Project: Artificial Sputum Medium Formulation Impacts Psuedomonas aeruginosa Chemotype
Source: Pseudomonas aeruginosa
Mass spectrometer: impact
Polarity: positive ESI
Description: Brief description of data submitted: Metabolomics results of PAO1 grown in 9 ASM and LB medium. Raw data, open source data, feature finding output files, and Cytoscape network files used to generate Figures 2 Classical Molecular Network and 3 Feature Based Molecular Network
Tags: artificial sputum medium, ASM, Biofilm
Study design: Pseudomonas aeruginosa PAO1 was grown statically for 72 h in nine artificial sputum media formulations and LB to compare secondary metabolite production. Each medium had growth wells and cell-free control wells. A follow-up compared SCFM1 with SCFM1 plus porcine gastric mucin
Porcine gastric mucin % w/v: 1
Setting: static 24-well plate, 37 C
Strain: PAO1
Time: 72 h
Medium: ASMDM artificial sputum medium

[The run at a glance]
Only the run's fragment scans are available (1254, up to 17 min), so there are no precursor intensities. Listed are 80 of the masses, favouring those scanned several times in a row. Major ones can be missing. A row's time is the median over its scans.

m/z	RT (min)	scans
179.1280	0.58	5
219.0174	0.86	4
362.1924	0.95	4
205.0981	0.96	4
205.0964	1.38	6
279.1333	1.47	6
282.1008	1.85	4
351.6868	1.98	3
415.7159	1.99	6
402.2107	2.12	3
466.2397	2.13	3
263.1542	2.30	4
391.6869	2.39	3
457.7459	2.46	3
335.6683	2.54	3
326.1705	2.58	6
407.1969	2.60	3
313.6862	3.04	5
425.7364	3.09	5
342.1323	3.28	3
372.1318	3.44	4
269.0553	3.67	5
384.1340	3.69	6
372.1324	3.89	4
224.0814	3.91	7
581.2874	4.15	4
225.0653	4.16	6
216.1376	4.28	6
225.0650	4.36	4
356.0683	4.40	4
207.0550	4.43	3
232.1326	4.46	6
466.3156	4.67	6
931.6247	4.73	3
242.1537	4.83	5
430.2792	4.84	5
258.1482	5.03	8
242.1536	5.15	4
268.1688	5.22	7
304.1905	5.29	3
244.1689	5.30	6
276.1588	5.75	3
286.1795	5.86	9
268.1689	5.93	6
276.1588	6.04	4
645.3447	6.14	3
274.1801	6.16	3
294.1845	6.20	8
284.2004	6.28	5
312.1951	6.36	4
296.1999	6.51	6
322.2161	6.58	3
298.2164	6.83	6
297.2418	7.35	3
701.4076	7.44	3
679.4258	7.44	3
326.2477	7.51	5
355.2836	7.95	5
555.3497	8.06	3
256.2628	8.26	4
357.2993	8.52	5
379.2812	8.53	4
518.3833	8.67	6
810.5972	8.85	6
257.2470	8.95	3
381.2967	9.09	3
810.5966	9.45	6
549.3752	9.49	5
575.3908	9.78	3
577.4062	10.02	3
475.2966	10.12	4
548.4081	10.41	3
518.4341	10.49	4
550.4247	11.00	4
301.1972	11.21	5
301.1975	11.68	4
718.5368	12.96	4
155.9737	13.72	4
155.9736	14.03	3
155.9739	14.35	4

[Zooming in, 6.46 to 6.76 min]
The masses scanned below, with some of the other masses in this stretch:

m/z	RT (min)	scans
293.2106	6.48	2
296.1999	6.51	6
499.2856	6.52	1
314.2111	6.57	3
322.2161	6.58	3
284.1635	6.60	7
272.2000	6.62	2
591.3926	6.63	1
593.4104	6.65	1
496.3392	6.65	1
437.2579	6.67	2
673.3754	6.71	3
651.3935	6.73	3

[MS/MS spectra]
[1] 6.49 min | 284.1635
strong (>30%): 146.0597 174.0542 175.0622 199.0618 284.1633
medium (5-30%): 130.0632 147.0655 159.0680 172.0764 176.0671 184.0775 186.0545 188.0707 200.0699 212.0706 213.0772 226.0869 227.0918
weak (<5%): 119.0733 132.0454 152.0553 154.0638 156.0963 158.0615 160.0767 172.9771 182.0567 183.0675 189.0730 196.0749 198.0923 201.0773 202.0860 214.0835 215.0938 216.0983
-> The ion is C18H22NO2+. A better scan would help confirm this. (p = 0.94).
Assigned peaks:
- m/z 284.1633 C18H22NO2+ (precursor)
- m/z 212.0706 C13H10NO2+ (loss of C5H12)
- m/z 200.0699 C12H10NO2+ (loss of C6H12)
- m/z 199.0618 C12H9NO2+•
- m/z 188.0707 C11H10NO2+ (loss of C7H12)
- m/z 186.0545 C11H8NO2+ (loss of C7H14)
- m/z 175.0622 C10H9NO2+•
- m/z 174.0542 C10H8NO2+
- m/z 159.0680 C10H9NO+•
- m/z 154.0638 C11H8N+
- m/z 146.0597 C9H8NO+
Possible structures for C18H21NO2 [M+H]+ (probability):
- CCCCCC=CC=Cc1cc(=O)c2ccccc2n1O (in silico) (0.13)
- other (0.87)

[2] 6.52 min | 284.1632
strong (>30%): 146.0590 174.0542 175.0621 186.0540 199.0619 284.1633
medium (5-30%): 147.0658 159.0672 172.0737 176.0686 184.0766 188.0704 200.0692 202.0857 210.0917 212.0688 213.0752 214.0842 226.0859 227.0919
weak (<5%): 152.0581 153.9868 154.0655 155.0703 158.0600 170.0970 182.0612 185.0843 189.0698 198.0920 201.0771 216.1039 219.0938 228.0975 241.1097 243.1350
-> The ion is C18H22NO2+. A better scan would help confirm this. (p = 0.90).
Assigned peaks:
- m/z 284.1633 C18H22NO2+ (precursor)
- m/z 226.0859 C14H12NO2+ (loss of C4H10)
- m/z 212.0688 C13H10NO2+ (loss of C5H12)
- m/z 202.0857 C12H12NO2+ (loss of C6H10)
- m/z 200.0692 C12H10NO2+ (loss of C6H12)
- m/z 199.0619 C12H9NO2+•
- m/z 188.0704 C11H10NO2+ (loss of C7H12)
- m/z 186.0540 C11H8NO2+ (loss of C7H14)
- m/z 175.0621 C10H9NO2+•
- m/z 174.0542 C10H8NO2+
- m/z 158.0600 C10H8NO+
- m/z 146.0590 C9H8NO+
Possible structures for C18H21NO2 [M+H]+ (probability):
- CCCCCC=CC=Cc1cc(=O)c2ccccc2n1O (in silico) (0.13)
- other (0.87)

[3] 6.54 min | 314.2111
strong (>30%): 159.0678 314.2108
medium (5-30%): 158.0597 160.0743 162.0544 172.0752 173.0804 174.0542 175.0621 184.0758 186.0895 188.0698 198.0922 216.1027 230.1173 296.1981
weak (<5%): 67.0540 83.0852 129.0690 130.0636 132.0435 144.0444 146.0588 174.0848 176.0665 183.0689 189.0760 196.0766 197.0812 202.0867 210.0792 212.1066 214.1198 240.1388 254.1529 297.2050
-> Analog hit: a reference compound | CCCCCC=CCc1c(C)c(O)c2ccccc2[n+]1[O-] | [M+H]+ | delta +28.0313 | +C2H4. So [M+H]+ of C20H27NO2. The scaffold is a hypothesis.
Assigned peaks:
- m/z 314.2108 C20H28NO2+ (precursor)
- m/z 254.1529 C17H20NO+ (loss of C3H8O)
- m/z 230.1173 C14H16NO2+ (loss of C6H12)
- m/z 212.1066 C14H14NO+
- m/z 188.0698 C11H10NO2+
- m/z 184.0758 C12H10NO+
- m/z 175.0621 C10H9NO2+•
- m/z 174.0542 C10H8NO2+
- m/z 172.0752 C11H10NO+
- m/z 162.0544 C9H8NO2+
- m/z 160.0743 C10H10NO+
- m/z 159.0678 C10H9NO+•
- m/z 158.0597 C10H8NO+
- m/z 146.0588 C9H8NO+
- m/z 144.0444 C9H6NO+
- m/z 132.0435 C8H6NO+

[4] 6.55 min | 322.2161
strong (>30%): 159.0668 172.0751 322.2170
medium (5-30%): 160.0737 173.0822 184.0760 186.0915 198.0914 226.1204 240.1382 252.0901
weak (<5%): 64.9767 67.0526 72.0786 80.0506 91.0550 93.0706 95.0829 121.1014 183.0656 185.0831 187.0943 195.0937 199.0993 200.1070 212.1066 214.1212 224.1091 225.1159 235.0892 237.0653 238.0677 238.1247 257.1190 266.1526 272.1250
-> Best ion formula, uncertain: C22H28NO+. (p = 0.58).
Assigned peaks:
- m/z 322.2170 C22H28NO+ (precursor)
- m/z 266.1526 C18H20NO+ (loss of C4H8)
- m/z 240.1382 C16H18NO+ (loss of C6H10)
- m/z 214.1212 C14H16NO+
- m/z 200.1070 C13H14NO+
- m/z 198.0914 C13H12NO+
- m/z 186.0915 C12H12NO+
- m/z 173.0822 C11H11NO+•
- m/z 172.0751 C11H10NO+
- m/z 159.0668 C10H9NO+•
- m/z 121.1014 C9H13+
Possible structures for C22H27NO [M+H]+ (probability):
- CCC=CCC=CCC=CCCCc1cc(=O)c2ccccc2[nH]1 (in silico) (0.21)
- other (0.79)

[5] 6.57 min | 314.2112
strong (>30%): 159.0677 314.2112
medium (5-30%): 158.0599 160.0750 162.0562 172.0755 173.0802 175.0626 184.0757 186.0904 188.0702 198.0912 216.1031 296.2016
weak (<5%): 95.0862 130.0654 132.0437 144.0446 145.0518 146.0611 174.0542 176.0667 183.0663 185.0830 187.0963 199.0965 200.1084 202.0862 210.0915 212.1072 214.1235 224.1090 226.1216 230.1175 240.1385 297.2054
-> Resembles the [M+H]+ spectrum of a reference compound (CCCCCC=CCc1c(C)c(O)c2ccccc2[n+]1[O-], m/z 286.1802); the precursor differs by +C2H4. Formula C20H27NO2, [M+H]+. The scaffold is a hypothesis.
Assigned peaks:
- m/z 314.2112 C20H28NO2+ (precursor)
- m/z 240.1385 C16H18NO+ (loss of C4H10O)
- m/z 230.1175 C14H16NO2+ (loss of C6H12)
- m/z 226.1216 C15H16NO+ (loss of C5H12O)
- m/z 202.0862 C12H12NO2+
- m/z 198.0912 C13H12NO+
- m/z 188.0702 C11H10NO2+
- m/z 186.0904 C12H12NO+
- m/z 184.0757 C12H10NO+
- m/z 175.0626 C10H9NO2+•
- m/z 174.0542 C10H8NO2+
- m/z 172.0755 C11H10NO+
- m/z 160.0750 C10H10NO+
- m/z 159.0677 C10H9NO+•
- m/z 158.0599 C10H8NO+
- m/z 144.0446 C9H6NO+
- m/z 132.0437 C8H6NO+
- m/z 130.0654 C9H8N+

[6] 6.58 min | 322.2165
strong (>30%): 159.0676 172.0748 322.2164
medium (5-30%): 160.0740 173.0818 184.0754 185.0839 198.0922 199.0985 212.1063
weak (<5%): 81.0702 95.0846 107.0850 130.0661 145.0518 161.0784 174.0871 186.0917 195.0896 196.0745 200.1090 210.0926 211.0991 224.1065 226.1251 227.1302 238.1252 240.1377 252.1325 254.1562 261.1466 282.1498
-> Best ion formula, uncertain: C22H28NO+. (p = 0.58).
Assigned peaks:
- m/z 322.2164 C22H28NO+ (precursor)
- m/z 212.1063 C14H14NO+
- m/z 184.0754 C12H10NO+
- m/z 172.0748 C11H10NO+
- m/z 159.0676 C10H9NO+•
Possible structures for C22H27NO [M+H]+ (probability):
- CCC=CCC=CCC=CCCCc1cc(=O)c2ccccc2[nH]1 (in silico) (0.21)
- other (0.79)

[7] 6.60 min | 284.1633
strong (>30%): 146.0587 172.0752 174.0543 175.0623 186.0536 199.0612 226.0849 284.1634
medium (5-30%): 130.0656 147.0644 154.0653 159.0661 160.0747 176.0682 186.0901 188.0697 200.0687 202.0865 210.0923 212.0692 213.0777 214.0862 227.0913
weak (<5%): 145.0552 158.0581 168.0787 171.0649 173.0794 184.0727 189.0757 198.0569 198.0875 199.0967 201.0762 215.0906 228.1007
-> The ion is C18H22NO2+. A better scan would help confirm this. (p = 0.95).
Assigned peaks:
- m/z 284.1634 C18H22NO2+ (precursor)
- m/z 228.1007 C14H14NO2+ (loss of C4H8)
- m/z 226.0849 C14H12NO2+ (loss of C4H10)
- m/z 214.0862 C13H12NO2+ (loss of C5H10)
- m/z 213.0777 C13H11NO2+•
- m/z 212.0692 C13H10NO2+ (loss of C5H12)
- m/z 199.0612 C12H9NO2+•
- m/z 188.0697 C11H10NO2+ (loss of C7H12)
- m/z 186.0901 C12H12NO+ (loss of C6H10O)
- m/z 186.0536 C11H8NO2+ (loss of C7H14)
- m/z 175.0623 C10H9NO2+•
- m/z 174.0543 C10H8NO2+
- m/z 172.0752 C11H10NO+
- m/z 160.0747 C10H10NO+
- m/z 154.0653 C11H8N+
- m/z 146.0587 C9H8NO+
Possible structures for C18H21NO2 [M+H]+ (probability):
- CCCCCC=CC=Cc1cc(=O)c2ccccc2n1O (in silico) (0.13)
- other (0.87)

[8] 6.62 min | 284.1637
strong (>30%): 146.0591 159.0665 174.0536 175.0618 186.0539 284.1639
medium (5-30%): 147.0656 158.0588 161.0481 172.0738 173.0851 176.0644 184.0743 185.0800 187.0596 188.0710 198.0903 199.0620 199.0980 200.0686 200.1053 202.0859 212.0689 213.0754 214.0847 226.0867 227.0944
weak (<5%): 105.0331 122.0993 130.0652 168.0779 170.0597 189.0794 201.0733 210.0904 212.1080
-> The ion is C18H22NO2+. A better scan would help confirm this. (p = 0.96).
Assigned peaks:
- m/z 284.1639 C18H22NO2+ (precursor)
- m/z 214.0847 C13H12NO2+ (loss of C5H10)
- m/z 212.0689 C13H10NO2+ (loss of C5H12)
- m/z 210.0904 C14H12NO+ (loss of C4H10O)
- m/z 202.0859 C12H12NO2+ (loss of C6H10)
- m/z 200.1053 C13H14NO+ (loss of C5H8O)
- m/z 199.0980 C13H13NO+•
- m/z 199.0620 C12H9NO2+•
- m/z 198.0903 C13H12NO+ (loss of C5H10O)
- m/z 186.0539 C11H8NO2+ (loss of C7H14)
- m/z 175.0618 C10H9NO2+•
- m/z 174.0536 C10H8NO2+
- m/z 170.0597 C11H8NO+
- m/z 159.0665 C10H9NO+•
- m/z 158.0588 C10H8NO+
- m/z 146.0591 C9H8NO+
- m/z 130.0652 C9H8N+
- m/z 105.0331 C7H5O+
Possible structures for C18H21NO2 [M+H]+ (probability):
- CCCCCC=CC=Cc1cc(=O)c2ccccc2n1O (in silico) (0.15)
- other (0.85)

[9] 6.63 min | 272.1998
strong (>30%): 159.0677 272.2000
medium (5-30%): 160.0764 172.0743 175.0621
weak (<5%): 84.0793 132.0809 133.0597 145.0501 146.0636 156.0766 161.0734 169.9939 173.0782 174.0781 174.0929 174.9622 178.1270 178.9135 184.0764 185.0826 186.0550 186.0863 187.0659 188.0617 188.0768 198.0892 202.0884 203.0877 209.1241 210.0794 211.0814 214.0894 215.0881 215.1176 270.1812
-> C18H26NO+; most likely C18H25NO as [M+H]+. No structure assigned. A better scan would help confirm this. (p = 0.76).
Assigned peaks:
- m/z 272.2000 C18H26NO+ (precursor)
- m/z 172.0743 C11H10NO+
- m/z 159.0677 C10H9NO+•

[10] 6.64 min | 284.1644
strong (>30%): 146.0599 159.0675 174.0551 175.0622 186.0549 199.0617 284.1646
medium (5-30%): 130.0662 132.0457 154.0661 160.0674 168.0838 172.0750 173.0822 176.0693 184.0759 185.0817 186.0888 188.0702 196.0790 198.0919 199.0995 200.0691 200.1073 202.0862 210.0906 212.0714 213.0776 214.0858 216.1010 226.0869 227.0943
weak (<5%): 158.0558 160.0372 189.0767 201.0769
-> The ion is C18H22NO2+. A better scan would help confirm this. (p = 0.95).
Assigned peaks:
- m/z 284.1646 C18H22NO2+ (precursor)
- m/z 227.0943 C14H13NO2+•
- m/z 216.1010 C13H14NO2+ (loss of C5H8)
- m/z 214.0858 C13H12NO2+ (loss of C5H10)
- m/z 210.0906 C14H12NO+ (loss of C4H10O)
- m/z 202.0862 C12H12NO2+ (loss of C6H10)
- m/z 200.0691 C12H10NO2+ (loss of C6H12)
- m/z 199.0617 C12H9NO2+•
- m/z 188.0702 C11H10NO2+ (loss of C7H12)
- m/z 186.0549 C11H8NO2+ (loss of C7H14)
- m/z 184.0759 C12H10NO+
- m/z 176.0693 C10H10NO2+
- m/z 175.0622 C10H9NO2+•
- m/z 174.0551 C10H8NO2+
- m/z 172.0750 C11H10NO+
- m/z 159.0675 C10H9NO+•
- m/z 146.0599 C9H8NO+
Possible structures for C18H21NO2 [M+H]+ (probability):
- CCCCCC=CC=Cc1cc(=O)c2ccccc2n1O (in silico) (0.13)
- other (0.87)

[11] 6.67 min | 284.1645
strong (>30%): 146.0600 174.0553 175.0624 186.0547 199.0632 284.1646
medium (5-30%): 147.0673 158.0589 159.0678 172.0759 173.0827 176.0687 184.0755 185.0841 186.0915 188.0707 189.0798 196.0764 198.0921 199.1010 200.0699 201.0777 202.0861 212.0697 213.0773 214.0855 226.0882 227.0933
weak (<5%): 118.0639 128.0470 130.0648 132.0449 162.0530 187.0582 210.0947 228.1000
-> The ion is C18H22NO2+. A better scan would help confirm this. (p = 0.91).
Assigned peaks:
- m/z 284.1646 C18H22NO2+ (precursor)
- m/z 214.0855 C13H12NO2+ (loss of C5H10)
- m/z 212.0697 C13H10NO2+ (loss of C5H12)
- m/z 202.0861 C12H12NO2+ (loss of C6H10)
- m/z 201.0777 C12H11NO2+•
- m/z 200.0699 C12H10NO2+ (loss of C6H12)
- m/z 188.0707 C11H10NO2+ (loss of C7H12)
- m/z 186.0915 C12H12NO+ (loss of C6H10O)
- m/z 186.0547 C11H8NO2+ (loss of C7H14)
- m/z 184.0755 C12H10NO+
- m/z 175.0624 C10H9NO2+•
- m/z 173.0827 C11H11NO+•
- m/z 172.0759 C11H10NO+
- m/z 159.0678 C10H9NO+•
- m/z 158.0589 C10H8NO+
- m/z 146.0600 C9H8NO+
- m/z 118.0639 C8H8N+
Possible structures for C18H21NO2 [M+H]+ (probability):
- CCCCCC=CC=Cc1cc(=O)c2ccccc2n1O (in silico) (0.13)
- other (0.87)

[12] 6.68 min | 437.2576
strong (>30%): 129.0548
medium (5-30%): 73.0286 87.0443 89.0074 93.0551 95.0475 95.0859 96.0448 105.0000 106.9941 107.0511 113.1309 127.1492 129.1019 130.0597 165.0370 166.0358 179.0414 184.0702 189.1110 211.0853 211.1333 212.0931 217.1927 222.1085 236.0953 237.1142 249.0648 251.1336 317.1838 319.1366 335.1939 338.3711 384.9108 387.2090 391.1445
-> Fragments with one fitting formula: 129.1019 C6H13N2O+, 129.0548 C6H9O3+, 96.0448 C5H6NO+, 95.0859 C7H11+, 87.0443 C4H7O2+, 73.0286 C3H5O2+. Formula: undetermined. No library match.

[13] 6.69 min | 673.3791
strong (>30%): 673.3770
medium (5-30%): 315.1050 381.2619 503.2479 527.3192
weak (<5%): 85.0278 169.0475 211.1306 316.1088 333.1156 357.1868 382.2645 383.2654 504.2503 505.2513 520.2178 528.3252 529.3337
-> Tentatively Rha-Rha-C10-C10, CCCCCCCC(CC(=O)O)OC(=O)CC(CCCCCCC)OC1OC(C)C(O)C(O)C1OC1OC(C)C(O)C(O)C1O or a related isomer (C32H58O13, [M+Na]+). (p = 0.67). Class: Fatty Acyls.
Assigned peaks:
- m/z 673.3770 C32H58NaO13+ (precursor)
- m/z 503.2479 C24H39O11+
- m/z 381.2619 C22H37O5+
- m/z 357.1868 C16H30NaO7+
- m/z 211.1306 C10H20NaO3+
- m/z 85.0278 C4H5O2+

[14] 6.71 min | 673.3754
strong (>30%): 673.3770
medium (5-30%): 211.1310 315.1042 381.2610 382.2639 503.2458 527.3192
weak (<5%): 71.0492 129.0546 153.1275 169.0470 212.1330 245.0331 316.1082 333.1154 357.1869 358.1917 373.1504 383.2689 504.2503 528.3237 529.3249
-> Tentatively Rha-Rha-C10-C10, CCCCCCCC(CC(=O)O)OC(=O)CC(CCCCCCC)OC1OC(C)C(O)C(O)C1OC1OC(C)C(O)C(O)C1O or a related isomer (C32H58O13, [M+Na]+). (p = 0.67). Class: Fatty Acyls.
Assigned peaks:
- m/z 673.3770 C32H58NaO13+ (precursor)
- m/z 357.1869 C16H30NaO7+
- m/z 315.1042 C12H20NaO8+
- m/z 211.1310 C12H19O3+
- m/z 169.0470 C6H10NaO4+

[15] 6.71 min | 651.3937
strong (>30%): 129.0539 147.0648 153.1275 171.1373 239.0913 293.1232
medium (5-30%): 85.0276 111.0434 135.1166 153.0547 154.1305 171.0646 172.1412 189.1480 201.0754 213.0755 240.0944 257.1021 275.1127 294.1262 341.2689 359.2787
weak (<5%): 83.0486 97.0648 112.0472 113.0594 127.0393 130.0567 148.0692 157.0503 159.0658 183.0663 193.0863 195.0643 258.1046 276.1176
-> Elutes with scan 13, and the two masses fit one molecule, C32H58O13, as [M+Na]+ there and [M+H]+ here. So this ion is probably C32H59O13+.
Assigned peaks:
- m/z 359.2787 C20H39O5+
- m/z 341.2689 C20H37O4+
- m/z 293.1232 C12H21O8+
- m/z 275.1127 C12H19O7+
- m/z 257.1021 C12H17O6+
- m/z 239.0913 C12H15O5+
- m/z 213.0755 C10H13O5+
- m/z 201.0754 C9H13O5+
- m/z 189.1480 C10H21O3+
- m/z 171.1373 C10H19O2+
- m/z 171.0646 C8H11O4+
- m/z 153.1275 C10H17O+
- m/z 153.0547 C8H9O3+
- m/z 147.0648 C6H11O4+
- m/z 135.1166 C10H15+
- m/z 129.0539 C6H9O3+
- m/z 111.0434 C6H7O2+
- m/z 85.0276 C4H5O2+
Possible structures for C32H58O13 [M+H]+ (probability):
- Rha-Rha-C10-C10, CCCCCCCC(CC(=O)O)OC(=O)CC(CCCCCCC)OC1OC(C)C(O)C(O)C1OC1OC(C)C(O)C(O)C1O (0.49)
- CCCCCCCC(CC(=O)O)OC(=O)CC(CCCCCCC)OC1OC(C)C(O)C(OC2OC(C)C(O)C(O)C2O)C1O (0.08)
- other (0.43)

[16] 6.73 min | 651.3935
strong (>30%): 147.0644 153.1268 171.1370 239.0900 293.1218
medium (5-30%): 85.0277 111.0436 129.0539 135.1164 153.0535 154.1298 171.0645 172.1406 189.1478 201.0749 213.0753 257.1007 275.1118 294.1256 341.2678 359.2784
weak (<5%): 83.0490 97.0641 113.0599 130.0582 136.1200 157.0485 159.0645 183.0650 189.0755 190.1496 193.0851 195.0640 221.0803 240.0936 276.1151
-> Elutes with scan 13, and the two masses fit one molecule, C32H58O13, as [M+Na]+ there and [M+H]+ here. The ion is then C32H59O13+.
Assigned peaks:
- m/z 359.2784 C20H39O5+
- m/z 341.2678 C20H37O4+
- m/z 293.1218 C12H21O8+
- m/z 275.1118 C12H19O7+
- m/z 257.1007 C12H17O6+
- m/z 239.0900 C12H15O5+
- m/z 213.0753 C10H13O5+
- m/z 201.0749 C9H13O5+
- m/z 189.1478 C10H21O3+
- m/z 183.0650 C9H11O4+
- m/z 171.1370 C10H19O2+
- m/z 171.0645 C8H11O4+
- m/z 157.0485 C7H9O4+
- m/z 153.1268 C10H17O+
- m/z 153.0535 C8H9O3+
- m/z 147.0644 C6H11O4+
- m/z 135.1164 C10H15+
- m/z 129.0539 C6H9O3+
- m/z 111.0436 C6H7O2+
- m/z 85.0277 C4H5O2+
- m/z 83.0490 C5H7O+
Possible structures for C32H58O13 [M+H]+ (probability):
- Rha-Rha-C10-C10, CCCCCCCC(CC(=O)O)OC(=O)CC(CCCCCCC)OC1OC(C)C(O)C(O)C1OC1OC(C)C(O)C(O)C1O (0.49)
- CCCCCCCC(CC(=O)O)OC(=O)CC(CCCCCCC)OC1OC(C)C(O)C(OC2OC(C)C(O)C(O)C2O)C1O (0.08)
- other (0.43)

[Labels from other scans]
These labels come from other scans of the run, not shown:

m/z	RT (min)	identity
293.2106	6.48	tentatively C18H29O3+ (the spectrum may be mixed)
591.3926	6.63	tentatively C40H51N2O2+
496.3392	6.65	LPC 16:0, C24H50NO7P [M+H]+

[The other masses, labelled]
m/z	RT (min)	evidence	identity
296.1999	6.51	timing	probably [M+H-H2O]+ of the molecule that gives 314.2111 (C20H27NO2)
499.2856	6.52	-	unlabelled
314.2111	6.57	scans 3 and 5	probably C20H27NO2 [M+H]+
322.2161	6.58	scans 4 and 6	tentatively C22H28NO+
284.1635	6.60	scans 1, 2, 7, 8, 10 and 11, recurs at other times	probably C18H22NO2+ (perhaps background, or a peak's tail)
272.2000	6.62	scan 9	probably C18H25NO [M+H]+
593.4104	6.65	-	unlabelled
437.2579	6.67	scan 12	unlabelled
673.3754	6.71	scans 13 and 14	tentatively Rha-Rha-C10-C10 or an isomer, C32H58O13 [M+Na]+
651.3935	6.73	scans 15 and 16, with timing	probably [M+H]+ of the molecule that gives 673.3754 (tentatively Rha-Rha-C10-C10 or an isomer)

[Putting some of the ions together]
- At 6.57 min, 2 masses probably come from one molecule, C20H27NO2: 314.2111 [M+H]+ and 296.1999 [M+H-H2O]+.
- At 6.71 min, 2 masses probably come from one molecule, tentatively Rha-Rha-C10-C10 or an isomer (C32H58O13): 673.3754 [M+Na]+ and 651.3935 [M+H]+.